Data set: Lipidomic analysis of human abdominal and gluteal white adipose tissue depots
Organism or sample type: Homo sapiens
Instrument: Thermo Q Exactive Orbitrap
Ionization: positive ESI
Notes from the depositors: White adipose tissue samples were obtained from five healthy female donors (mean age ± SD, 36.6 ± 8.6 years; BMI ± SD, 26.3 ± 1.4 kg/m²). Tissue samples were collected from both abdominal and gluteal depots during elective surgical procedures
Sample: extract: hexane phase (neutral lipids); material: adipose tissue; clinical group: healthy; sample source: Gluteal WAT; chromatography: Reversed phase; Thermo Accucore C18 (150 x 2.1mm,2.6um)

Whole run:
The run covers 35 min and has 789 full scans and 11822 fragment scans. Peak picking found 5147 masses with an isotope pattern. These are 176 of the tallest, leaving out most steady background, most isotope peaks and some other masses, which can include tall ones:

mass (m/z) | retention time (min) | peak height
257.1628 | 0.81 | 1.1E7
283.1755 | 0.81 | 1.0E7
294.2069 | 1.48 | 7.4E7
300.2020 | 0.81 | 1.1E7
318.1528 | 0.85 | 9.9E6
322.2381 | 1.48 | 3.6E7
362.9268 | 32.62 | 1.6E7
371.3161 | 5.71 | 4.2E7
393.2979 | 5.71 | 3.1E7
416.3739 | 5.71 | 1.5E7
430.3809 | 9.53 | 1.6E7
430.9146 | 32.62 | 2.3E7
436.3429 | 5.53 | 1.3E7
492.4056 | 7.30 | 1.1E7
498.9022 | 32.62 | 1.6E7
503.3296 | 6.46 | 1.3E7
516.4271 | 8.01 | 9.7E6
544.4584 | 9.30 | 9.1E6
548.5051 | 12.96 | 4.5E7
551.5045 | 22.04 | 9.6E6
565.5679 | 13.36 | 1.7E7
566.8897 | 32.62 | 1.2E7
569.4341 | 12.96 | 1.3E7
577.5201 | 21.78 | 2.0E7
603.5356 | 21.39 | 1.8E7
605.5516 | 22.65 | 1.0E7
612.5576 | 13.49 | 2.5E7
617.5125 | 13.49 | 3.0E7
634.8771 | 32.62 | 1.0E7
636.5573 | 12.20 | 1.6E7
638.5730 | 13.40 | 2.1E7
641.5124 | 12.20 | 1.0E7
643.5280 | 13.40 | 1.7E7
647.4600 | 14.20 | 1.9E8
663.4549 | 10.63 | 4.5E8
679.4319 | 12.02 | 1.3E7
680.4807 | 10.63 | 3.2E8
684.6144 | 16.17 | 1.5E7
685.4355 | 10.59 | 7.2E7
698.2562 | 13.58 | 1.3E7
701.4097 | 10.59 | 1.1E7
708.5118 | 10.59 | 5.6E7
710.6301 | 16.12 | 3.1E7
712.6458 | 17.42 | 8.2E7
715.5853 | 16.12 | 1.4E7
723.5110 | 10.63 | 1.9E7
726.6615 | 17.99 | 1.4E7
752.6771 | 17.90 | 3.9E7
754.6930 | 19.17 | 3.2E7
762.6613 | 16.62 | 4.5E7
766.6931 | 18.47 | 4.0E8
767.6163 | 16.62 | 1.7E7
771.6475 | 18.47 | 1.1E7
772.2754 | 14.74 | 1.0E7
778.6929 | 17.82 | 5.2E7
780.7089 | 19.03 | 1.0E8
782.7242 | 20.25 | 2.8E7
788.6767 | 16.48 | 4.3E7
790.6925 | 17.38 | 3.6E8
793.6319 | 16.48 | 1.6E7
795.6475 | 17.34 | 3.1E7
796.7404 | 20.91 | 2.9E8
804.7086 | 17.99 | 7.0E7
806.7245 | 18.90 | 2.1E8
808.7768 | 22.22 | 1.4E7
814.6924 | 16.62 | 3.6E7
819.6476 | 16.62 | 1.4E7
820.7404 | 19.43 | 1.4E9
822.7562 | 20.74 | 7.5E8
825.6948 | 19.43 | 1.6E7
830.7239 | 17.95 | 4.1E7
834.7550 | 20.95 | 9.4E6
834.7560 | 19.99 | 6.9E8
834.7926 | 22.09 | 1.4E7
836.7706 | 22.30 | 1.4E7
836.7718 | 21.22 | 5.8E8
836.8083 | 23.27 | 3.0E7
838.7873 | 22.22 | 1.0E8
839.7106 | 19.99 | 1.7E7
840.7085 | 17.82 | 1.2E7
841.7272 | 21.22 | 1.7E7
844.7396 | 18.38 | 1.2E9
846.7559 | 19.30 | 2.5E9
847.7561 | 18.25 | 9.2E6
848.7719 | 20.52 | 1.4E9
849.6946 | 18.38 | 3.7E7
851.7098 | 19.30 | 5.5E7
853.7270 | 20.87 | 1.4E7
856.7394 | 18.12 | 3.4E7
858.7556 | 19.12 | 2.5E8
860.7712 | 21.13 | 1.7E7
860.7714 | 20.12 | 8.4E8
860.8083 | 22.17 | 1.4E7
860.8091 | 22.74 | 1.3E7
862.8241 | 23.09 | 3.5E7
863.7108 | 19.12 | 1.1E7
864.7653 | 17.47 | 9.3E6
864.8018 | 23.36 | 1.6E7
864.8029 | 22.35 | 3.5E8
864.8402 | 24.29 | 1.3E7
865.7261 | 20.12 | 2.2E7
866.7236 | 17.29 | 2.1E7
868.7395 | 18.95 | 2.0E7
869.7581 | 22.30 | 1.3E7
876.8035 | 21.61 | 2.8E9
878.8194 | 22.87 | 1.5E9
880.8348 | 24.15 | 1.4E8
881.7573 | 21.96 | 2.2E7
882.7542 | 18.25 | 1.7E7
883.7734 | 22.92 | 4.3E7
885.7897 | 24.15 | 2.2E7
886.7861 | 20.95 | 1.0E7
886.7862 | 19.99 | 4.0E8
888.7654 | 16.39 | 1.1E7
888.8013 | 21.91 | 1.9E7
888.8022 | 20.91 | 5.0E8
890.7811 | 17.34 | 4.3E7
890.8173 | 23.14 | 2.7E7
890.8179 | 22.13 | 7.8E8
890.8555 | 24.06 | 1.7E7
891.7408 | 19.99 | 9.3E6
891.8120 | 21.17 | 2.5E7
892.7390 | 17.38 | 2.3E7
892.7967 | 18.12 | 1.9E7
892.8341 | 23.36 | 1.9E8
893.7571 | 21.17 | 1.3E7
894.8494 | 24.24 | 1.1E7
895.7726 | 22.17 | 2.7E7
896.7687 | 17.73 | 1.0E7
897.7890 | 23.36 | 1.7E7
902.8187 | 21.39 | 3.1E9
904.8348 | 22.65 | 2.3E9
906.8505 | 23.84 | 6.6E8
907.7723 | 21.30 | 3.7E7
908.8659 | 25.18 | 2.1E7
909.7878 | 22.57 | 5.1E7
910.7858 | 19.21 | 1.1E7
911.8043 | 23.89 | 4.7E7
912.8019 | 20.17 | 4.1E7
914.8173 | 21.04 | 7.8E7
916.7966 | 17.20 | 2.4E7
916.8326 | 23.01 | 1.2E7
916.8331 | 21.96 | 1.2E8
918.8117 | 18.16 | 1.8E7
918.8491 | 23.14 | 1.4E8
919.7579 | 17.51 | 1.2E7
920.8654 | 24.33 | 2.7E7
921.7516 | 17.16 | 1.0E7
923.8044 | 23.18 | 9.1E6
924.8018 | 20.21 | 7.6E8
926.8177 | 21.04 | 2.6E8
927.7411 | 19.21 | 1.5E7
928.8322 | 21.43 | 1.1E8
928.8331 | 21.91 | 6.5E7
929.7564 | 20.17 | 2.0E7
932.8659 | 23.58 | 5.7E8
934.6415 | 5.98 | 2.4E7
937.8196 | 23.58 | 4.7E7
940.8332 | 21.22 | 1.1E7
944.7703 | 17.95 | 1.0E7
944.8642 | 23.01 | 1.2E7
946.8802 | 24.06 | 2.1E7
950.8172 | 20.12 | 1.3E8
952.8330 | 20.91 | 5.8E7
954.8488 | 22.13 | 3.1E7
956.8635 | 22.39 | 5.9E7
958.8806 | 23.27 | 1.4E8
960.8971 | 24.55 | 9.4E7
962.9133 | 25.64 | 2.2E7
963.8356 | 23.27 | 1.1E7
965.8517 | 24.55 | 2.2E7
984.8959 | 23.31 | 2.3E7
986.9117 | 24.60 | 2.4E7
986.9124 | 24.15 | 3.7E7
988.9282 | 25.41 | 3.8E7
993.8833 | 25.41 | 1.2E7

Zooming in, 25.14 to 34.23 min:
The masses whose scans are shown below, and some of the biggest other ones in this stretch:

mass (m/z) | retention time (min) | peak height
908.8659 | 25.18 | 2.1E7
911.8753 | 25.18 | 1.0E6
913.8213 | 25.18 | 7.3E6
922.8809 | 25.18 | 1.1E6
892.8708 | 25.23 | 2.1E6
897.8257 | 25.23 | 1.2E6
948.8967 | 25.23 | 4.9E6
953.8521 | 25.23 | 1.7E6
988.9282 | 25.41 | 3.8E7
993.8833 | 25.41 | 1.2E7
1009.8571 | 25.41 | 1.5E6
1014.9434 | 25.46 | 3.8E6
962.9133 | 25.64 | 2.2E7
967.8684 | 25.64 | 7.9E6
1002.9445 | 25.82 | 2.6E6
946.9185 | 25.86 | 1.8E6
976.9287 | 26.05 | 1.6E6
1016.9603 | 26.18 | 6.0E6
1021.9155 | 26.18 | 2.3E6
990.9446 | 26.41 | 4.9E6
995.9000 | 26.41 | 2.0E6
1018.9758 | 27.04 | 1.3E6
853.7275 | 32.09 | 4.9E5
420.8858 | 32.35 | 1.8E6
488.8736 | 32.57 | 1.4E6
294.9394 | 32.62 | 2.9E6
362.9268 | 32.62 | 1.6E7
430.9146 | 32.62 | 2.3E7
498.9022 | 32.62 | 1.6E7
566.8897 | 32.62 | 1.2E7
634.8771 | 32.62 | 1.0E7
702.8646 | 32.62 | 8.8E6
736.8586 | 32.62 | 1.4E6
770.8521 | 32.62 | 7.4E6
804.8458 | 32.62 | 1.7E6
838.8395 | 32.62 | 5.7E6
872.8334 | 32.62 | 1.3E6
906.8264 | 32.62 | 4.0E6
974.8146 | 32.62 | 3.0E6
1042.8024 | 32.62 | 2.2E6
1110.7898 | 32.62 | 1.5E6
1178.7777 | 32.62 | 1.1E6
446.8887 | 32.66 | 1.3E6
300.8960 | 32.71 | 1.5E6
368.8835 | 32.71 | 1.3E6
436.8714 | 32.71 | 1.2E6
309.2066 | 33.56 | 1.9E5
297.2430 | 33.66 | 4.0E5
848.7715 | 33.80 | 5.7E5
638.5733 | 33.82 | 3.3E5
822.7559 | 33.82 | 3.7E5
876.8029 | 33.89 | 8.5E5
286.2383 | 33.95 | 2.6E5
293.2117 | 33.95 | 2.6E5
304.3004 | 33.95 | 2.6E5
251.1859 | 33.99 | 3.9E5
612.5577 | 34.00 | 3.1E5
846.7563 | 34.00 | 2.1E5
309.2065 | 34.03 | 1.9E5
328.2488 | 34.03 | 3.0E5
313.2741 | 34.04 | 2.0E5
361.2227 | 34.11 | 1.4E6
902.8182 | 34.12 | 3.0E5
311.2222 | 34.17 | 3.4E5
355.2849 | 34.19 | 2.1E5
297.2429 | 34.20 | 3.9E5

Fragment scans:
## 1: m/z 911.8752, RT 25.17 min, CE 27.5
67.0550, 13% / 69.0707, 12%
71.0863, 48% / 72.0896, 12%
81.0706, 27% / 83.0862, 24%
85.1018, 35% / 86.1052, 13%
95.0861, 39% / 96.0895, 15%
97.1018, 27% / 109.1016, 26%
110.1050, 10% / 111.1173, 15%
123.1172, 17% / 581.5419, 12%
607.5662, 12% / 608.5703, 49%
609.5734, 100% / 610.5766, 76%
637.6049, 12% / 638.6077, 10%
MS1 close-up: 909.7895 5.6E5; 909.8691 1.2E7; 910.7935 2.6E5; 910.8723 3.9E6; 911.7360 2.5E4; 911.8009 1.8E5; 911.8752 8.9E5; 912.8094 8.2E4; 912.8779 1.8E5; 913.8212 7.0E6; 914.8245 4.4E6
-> The ion is C56H115N2O6+. Another ion of the same compound would help confirm this. Estimated probability 0.96.

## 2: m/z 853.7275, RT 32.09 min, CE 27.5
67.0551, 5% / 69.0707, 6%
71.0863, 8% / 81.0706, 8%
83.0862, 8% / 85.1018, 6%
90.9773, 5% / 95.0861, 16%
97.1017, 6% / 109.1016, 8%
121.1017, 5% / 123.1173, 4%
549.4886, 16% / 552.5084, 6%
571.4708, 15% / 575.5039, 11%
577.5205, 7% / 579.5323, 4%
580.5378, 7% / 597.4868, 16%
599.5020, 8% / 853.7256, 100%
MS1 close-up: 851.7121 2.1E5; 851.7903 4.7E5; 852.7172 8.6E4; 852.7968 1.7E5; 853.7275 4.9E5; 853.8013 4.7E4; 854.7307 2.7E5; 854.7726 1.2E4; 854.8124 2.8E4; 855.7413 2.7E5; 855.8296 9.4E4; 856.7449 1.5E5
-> Best ion formula, uncertain: C53H98NaO6+.

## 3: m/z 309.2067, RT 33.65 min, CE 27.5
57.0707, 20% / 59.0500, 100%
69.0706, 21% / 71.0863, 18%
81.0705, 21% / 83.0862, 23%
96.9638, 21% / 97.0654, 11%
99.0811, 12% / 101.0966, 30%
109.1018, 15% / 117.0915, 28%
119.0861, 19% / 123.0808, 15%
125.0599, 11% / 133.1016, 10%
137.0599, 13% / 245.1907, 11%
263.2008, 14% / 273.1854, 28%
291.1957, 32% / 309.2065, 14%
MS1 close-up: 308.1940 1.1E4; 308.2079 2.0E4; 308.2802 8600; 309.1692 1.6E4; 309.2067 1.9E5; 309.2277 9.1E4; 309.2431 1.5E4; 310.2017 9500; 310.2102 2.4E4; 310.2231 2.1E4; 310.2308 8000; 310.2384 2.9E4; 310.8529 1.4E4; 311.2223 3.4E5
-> The ion is C18H29O4+. Estimated probability 0.96.

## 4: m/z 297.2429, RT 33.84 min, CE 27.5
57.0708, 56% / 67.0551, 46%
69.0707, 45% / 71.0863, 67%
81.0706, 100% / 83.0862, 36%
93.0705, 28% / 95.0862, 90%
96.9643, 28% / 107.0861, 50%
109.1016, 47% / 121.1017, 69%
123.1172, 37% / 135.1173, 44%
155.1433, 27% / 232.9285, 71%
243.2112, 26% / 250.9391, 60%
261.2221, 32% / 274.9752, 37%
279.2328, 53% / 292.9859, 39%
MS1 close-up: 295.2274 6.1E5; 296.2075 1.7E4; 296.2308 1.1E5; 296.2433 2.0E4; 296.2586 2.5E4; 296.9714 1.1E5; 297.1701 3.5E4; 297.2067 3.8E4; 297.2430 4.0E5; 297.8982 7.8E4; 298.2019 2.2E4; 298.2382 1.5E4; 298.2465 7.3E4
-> The ion is C18H33O3+. Estimated probability 1.00.

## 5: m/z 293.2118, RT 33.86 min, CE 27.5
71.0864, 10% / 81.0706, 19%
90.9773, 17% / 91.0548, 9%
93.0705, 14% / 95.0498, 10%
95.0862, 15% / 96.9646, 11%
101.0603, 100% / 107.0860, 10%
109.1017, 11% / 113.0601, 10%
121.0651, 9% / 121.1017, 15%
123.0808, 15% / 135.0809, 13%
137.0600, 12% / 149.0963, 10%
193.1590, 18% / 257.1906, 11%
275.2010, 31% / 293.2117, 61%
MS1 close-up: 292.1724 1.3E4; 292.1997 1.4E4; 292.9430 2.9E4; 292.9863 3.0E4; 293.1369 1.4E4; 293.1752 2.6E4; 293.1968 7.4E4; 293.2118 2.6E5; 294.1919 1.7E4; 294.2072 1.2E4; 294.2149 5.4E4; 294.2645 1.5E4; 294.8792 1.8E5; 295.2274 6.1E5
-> The ion is C18H29O3+. Estimated probability 1.00.

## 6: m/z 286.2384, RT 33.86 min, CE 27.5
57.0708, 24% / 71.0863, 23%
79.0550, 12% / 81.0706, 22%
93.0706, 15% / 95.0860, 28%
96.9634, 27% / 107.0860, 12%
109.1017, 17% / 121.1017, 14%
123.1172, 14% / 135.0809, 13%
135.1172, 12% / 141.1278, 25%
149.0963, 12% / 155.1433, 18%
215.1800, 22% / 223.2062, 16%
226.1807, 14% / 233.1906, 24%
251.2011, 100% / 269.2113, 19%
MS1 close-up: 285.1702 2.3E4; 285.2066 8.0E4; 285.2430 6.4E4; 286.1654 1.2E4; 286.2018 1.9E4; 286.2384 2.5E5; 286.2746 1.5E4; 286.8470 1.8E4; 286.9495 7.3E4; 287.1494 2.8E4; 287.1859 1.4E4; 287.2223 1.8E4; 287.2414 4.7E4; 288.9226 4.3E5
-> C16H32NO3+; most likely C16H28O3 as [M+NH4]+. No structure assigned. Estimated probability 0.94.

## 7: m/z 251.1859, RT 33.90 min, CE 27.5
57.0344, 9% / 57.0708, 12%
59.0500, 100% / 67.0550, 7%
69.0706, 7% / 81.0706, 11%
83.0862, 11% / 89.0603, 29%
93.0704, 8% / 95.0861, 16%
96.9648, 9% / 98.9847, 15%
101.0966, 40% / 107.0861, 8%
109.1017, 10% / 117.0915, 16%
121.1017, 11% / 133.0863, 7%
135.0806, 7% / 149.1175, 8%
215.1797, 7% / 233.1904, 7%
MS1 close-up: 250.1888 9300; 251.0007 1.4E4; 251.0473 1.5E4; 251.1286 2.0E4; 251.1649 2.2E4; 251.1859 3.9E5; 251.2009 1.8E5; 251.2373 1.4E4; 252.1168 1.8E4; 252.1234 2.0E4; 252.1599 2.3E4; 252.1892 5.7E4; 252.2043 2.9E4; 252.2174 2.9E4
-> C12H27O5+; most likely C12H26O5 as [M+H]+. No structure assigned. Estimated probability 0.98.

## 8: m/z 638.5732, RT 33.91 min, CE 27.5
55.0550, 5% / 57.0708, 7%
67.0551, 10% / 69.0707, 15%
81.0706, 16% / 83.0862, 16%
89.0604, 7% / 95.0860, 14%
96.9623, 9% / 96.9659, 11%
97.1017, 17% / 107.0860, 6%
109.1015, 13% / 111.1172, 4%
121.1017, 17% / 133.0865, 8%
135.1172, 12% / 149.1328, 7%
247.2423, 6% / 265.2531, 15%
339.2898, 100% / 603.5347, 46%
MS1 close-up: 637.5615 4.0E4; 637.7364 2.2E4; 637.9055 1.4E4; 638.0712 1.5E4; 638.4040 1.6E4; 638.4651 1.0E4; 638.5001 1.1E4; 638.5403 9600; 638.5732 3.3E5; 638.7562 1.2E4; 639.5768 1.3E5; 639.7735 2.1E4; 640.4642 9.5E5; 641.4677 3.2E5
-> [M+NH4]+ of DG 18:1_18:1, C39H72O5 (rule-based lipid annotation).

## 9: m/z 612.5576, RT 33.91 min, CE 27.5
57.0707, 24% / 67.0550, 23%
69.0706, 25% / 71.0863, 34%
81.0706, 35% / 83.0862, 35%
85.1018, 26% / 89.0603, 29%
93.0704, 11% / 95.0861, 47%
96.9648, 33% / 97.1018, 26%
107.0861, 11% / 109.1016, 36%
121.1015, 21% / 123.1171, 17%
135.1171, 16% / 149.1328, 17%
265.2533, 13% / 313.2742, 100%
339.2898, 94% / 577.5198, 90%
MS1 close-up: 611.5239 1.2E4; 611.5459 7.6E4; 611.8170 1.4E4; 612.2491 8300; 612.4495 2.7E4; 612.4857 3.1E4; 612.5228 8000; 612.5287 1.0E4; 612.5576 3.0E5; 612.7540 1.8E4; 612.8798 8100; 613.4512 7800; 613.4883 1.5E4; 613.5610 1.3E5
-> DG 16:0_18:1, C37H70O5, [M+NH4]+; diacylglycerol by its class-specific fragments.

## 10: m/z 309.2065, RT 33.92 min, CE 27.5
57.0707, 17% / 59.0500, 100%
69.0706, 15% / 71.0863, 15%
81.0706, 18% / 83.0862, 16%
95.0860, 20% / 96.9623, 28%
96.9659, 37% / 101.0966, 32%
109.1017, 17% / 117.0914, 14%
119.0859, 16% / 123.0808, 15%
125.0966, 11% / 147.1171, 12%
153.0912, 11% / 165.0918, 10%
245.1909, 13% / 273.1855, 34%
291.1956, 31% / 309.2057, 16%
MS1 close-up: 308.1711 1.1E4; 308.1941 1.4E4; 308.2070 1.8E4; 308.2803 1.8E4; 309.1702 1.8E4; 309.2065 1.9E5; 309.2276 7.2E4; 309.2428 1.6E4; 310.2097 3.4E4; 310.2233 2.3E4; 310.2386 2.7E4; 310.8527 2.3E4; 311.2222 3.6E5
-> The ion is C18H29O4+. Estimated probability 0.95.

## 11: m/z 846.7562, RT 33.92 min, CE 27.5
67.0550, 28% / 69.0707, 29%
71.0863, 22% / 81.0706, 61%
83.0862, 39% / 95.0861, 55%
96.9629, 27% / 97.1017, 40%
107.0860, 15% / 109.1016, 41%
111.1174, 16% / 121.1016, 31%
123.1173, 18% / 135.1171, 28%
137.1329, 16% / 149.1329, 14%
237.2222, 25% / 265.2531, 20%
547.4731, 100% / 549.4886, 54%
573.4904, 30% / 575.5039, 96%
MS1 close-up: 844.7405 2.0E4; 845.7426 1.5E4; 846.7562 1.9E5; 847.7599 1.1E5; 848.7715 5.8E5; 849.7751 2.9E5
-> Level 3: TG 50:3 | C53H96O6 | [M+NH4]+.

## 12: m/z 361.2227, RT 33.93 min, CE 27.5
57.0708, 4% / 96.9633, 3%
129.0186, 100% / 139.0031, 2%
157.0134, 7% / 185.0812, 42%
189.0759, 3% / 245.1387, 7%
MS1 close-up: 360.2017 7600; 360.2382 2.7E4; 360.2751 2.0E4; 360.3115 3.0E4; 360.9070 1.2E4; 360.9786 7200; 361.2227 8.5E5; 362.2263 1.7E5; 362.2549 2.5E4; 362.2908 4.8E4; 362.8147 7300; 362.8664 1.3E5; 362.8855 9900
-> Level 2: Tributyl citrate | C18H32O7 | [M+H]+ | CCCCOC(=O)CC(O)(CC(=O)OCCCC)C(=O)OCCCC

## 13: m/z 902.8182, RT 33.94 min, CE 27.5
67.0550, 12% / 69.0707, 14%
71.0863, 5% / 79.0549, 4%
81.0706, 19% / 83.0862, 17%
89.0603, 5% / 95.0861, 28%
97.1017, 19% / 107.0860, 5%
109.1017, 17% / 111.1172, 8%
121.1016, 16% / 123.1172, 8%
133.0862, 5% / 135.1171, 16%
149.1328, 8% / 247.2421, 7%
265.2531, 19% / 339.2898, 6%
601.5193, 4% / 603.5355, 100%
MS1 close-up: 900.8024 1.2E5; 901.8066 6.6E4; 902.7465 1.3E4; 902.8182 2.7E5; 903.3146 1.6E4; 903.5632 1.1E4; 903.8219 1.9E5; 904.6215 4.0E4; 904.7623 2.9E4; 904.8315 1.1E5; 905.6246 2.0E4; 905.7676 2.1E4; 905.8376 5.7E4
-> Lipid: TG 54:3 (C57H104O6, [M+NH4]+). Sum composition; the individual chains are not resolved.

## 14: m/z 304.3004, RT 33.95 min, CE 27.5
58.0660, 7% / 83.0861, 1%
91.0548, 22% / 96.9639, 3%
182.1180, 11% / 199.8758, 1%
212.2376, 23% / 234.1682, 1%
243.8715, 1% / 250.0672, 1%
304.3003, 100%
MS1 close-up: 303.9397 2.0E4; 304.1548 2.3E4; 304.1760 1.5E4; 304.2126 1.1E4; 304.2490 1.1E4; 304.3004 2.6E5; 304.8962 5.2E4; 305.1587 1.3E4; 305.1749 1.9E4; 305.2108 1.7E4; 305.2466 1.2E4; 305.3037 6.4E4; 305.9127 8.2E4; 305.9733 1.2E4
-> Benzododecinium, CCCCCCCCCCCC[N+](C)(C)Cc1ccccc1 or a close isomer (C21H38N, [M]+). Estimated probability 0.98.

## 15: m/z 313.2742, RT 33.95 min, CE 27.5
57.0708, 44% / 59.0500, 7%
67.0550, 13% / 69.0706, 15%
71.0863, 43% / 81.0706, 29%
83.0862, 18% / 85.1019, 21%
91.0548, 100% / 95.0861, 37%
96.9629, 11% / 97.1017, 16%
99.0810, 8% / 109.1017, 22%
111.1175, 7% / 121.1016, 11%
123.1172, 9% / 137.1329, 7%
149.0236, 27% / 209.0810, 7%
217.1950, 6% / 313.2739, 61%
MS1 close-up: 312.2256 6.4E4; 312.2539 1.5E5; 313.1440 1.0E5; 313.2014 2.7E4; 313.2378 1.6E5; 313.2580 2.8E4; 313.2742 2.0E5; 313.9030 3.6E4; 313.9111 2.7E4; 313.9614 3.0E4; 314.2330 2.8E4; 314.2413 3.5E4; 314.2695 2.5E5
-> The ion is C19H37O3+. May be an in-source fragment. Estimated probability 1.00.

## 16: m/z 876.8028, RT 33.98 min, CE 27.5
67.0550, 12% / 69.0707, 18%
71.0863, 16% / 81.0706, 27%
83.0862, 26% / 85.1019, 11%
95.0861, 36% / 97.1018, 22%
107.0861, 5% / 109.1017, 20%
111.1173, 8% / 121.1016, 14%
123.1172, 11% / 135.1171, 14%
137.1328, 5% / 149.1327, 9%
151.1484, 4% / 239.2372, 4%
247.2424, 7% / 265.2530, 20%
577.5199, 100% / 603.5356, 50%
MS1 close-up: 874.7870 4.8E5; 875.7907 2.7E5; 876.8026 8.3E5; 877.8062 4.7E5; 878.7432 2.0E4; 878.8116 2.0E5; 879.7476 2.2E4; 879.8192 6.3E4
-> [M+NH4]+ of TG 52:2, C55H102O6 (rule-based lipid annotation).

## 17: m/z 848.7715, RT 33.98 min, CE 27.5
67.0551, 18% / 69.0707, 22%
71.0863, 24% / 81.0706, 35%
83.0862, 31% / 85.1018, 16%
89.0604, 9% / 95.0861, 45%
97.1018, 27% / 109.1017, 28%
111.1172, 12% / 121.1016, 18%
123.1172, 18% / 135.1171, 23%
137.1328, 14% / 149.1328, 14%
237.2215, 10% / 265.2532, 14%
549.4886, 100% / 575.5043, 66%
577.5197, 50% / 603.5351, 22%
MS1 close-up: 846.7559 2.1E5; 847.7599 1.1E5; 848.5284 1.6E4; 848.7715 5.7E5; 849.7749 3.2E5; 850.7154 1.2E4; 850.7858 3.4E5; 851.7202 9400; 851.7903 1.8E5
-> Lipid: TG 50:2 (C53H98O6, [M+NH4]+).

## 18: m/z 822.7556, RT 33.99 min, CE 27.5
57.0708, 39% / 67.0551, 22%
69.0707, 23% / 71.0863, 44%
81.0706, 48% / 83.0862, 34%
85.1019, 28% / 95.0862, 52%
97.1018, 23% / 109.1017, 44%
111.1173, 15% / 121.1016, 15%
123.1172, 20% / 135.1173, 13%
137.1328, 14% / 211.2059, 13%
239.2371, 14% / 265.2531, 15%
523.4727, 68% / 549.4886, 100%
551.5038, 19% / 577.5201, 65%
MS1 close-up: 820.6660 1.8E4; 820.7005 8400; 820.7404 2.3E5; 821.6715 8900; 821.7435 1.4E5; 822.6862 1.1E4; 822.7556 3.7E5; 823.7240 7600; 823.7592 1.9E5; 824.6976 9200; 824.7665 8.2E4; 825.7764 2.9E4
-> Level 3: TG 48:1 | C51H96O6 | [M+NH4]+.

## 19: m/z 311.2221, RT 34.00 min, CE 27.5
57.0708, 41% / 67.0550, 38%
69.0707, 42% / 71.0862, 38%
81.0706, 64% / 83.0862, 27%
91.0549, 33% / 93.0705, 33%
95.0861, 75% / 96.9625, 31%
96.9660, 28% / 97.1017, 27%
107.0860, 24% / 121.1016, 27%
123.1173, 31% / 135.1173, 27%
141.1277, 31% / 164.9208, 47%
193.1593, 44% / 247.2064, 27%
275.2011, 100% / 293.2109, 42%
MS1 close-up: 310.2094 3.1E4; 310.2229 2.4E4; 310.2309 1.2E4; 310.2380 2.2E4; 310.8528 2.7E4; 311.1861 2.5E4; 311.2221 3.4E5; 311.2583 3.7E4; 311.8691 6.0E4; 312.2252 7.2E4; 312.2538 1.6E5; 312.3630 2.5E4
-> The ion is C18H31O4+. Estimated probability 1.00.

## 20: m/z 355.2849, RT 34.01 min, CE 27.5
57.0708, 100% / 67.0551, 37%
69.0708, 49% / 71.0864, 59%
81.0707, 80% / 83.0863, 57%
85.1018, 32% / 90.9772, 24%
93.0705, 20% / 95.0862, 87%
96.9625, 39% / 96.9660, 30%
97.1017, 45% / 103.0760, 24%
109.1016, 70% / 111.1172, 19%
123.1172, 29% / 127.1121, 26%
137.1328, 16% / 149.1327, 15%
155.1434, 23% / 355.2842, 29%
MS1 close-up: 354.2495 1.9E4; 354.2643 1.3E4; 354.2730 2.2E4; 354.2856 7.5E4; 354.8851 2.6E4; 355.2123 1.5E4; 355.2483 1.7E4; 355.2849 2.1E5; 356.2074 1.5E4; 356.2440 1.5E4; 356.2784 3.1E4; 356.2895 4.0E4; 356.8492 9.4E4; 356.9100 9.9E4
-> The ion is C21H39O4+. May be an in-source fragment. Estimated probability 1.00.

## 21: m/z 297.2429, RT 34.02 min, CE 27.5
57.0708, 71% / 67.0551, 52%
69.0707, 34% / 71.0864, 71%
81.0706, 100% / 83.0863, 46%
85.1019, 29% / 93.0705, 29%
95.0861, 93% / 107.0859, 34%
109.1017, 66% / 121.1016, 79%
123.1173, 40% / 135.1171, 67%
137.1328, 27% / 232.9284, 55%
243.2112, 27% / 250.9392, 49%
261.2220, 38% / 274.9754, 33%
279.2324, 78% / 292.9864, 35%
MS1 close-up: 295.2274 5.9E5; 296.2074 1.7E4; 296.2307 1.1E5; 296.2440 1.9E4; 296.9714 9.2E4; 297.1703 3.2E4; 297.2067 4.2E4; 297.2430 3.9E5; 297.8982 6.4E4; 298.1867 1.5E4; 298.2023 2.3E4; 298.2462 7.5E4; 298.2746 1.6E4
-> The ion is C18H33O3+. Estimated probability 1.00.

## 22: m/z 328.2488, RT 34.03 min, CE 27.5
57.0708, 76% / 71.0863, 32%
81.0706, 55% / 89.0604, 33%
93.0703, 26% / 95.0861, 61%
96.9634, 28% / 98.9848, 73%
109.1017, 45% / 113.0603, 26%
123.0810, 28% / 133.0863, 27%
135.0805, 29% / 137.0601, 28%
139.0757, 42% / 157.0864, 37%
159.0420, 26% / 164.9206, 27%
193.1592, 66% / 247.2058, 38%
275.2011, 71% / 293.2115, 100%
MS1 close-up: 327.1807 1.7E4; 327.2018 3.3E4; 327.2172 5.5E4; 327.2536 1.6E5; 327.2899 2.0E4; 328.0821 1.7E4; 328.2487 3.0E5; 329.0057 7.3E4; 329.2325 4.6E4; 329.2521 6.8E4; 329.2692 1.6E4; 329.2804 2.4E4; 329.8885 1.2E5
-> C18H34NO4+; most likely C18H30O4 as [M+NH4]+. No structure assigned. Estimated probability 0.97.

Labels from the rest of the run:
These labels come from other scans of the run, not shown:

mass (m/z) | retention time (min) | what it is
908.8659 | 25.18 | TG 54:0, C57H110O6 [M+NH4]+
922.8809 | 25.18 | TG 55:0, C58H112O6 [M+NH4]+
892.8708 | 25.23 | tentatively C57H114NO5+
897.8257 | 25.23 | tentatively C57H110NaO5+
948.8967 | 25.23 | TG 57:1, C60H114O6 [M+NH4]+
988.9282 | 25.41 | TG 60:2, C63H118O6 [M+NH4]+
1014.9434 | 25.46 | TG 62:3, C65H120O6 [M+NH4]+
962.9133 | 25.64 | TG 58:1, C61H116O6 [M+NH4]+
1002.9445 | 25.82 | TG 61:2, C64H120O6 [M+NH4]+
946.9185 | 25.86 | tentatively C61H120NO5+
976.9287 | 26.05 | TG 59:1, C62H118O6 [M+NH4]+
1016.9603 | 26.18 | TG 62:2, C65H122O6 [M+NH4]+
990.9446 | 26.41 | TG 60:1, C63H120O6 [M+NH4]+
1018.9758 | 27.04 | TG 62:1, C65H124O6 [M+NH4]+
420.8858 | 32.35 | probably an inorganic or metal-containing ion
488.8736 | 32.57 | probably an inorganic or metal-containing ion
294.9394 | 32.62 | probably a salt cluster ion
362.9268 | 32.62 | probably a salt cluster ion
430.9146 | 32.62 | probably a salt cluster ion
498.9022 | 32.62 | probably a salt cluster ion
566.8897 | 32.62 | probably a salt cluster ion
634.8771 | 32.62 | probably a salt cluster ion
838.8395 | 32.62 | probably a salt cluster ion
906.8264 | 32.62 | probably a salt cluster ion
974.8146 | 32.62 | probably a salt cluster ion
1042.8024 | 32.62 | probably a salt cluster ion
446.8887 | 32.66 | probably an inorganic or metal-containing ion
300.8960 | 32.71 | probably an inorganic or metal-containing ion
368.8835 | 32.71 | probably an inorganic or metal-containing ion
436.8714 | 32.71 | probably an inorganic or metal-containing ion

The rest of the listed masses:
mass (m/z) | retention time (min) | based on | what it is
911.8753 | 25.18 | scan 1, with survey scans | probably an isotope peak of 908.8659, and not the ion that its scan alone suggests
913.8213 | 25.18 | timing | probably [M+Na]+ of the molecule that gives 908.8659 (TG 54:0)
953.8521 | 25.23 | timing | probably [M+Na]+ of the molecule that gives 948.8967 (TG 57:1)
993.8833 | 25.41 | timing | probably [M+Na]+ of the molecule that gives 988.9282 (TG 60:2)
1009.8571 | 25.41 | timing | probably [M+K]+ of the molecule that gives 988.9282 (TG 60:2)
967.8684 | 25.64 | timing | probably [M+Na]+ of the molecule that gives 962.9133 (TG 58:1)
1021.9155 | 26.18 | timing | probably [M+Na]+ of the molecule that gives 1016.9603 (TG 62:2)
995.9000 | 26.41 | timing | probably [M+Na]+ of the molecule that gives 990.9446 (TG 60:1)
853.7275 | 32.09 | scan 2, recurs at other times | tentatively C53H98NaO6+ (perhaps background, or a peak's tail)
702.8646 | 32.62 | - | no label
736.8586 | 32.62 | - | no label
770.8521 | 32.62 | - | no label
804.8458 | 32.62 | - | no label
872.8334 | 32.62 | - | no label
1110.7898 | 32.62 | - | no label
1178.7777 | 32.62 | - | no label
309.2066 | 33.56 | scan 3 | C18H29O4+
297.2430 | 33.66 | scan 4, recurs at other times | C18H33O3+ (perhaps background, or a peak's tail)
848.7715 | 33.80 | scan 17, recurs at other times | TG 50:2, C53H98O6 [M+NH4]+ (perhaps background, or a peak's tail)
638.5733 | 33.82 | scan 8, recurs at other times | DG 18:1_18:1, C39H72O5 [M+NH4]+ (perhaps background, or a peak's tail)
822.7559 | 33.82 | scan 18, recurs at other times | TG 48:1, C51H96O6 [M+NH4]+ (perhaps background, or a peak's tail)
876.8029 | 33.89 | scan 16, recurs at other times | TG 52:2, C55H102O6 [M+NH4]+ (perhaps background, or a peak's tail)
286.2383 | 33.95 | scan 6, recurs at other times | probably C16H28O3 [M+NH4]+ (perhaps background, or a peak's tail)
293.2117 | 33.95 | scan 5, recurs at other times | C18H29O3+ (perhaps background, or a peak's tail)
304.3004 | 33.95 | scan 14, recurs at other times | Benzododecinium or an isomer, C21H38N [M]+, usually a lab contaminant (perhaps background, or a peak's tail)
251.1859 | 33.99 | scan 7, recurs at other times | probably C12H26O5 [M+H]+ (perhaps background, or a peak's tail)
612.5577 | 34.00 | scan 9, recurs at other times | DG 16:0_18:1, C37H70O5 [M+NH4]+ (perhaps background, or a peak's tail)
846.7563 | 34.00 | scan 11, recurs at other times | TG 50:3, C53H96O6 [M+NH4]+ (perhaps background, or a peak's tail)
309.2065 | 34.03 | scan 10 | C18H29O4+
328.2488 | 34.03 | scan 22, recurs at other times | probably C18H30O4 [M+NH4]+ (perhaps background, or a peak's tail)
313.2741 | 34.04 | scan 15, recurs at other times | C19H37O3+ (perhaps background, or a peak's tail)
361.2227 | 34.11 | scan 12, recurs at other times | putatively Tributyl citrate, C18H32O7 [M+H]+, usually a lab contaminant (perhaps background, or a peak's tail)
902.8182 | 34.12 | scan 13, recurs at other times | TG 54:3, C57H104O6 [M+NH4]+ (perhaps background, or a peak's tail)
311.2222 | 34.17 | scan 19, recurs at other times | C18H31O4+ (perhaps background, or a peak's tail)
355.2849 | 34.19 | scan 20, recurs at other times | C21H39O4+ (perhaps background, or a peak's tail)
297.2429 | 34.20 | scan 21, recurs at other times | C18H33O3+ (perhaps background, or a peak's tail)

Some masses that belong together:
- At 25.18 min, 2 masses probably come from one molecule, TG 54:0 (C57H110O6): 908.8659 [M+NH4]+ and 913.8213 [M+Na]+.
- At 25.23 min, 2 masses probably come from one molecule, TG 57:1 (C60H114O6): 948.8967 [M+NH4]+ and 953.8521 [M+Na]+.
- At 25.41 min, 3 masses probably come from one molecule, TG 60:2 (C63H118O6): 988.9282 [M+NH4]+, 993.8833 [M+Na]+ and 1009.8571 [M+K]+.
- At 25.64 min, 2 masses probably come from one molecule, TG 58:1 (C61H116O6): 962.9133 [M+NH4]+ and 967.8684 [M+Na]+.
- At 26.18 min, 2 masses probably come from one molecule, TG 62:2 (C65H122O6): 1016.9603 [M+NH4]+ and 1021.9155 [M+Na]+.
- At 26.41 min, 2 masses probably come from one molecule, TG 60:1 (C63H120O6): 990.9446 [M+NH4]+ and 995.9000 [M+Na]+.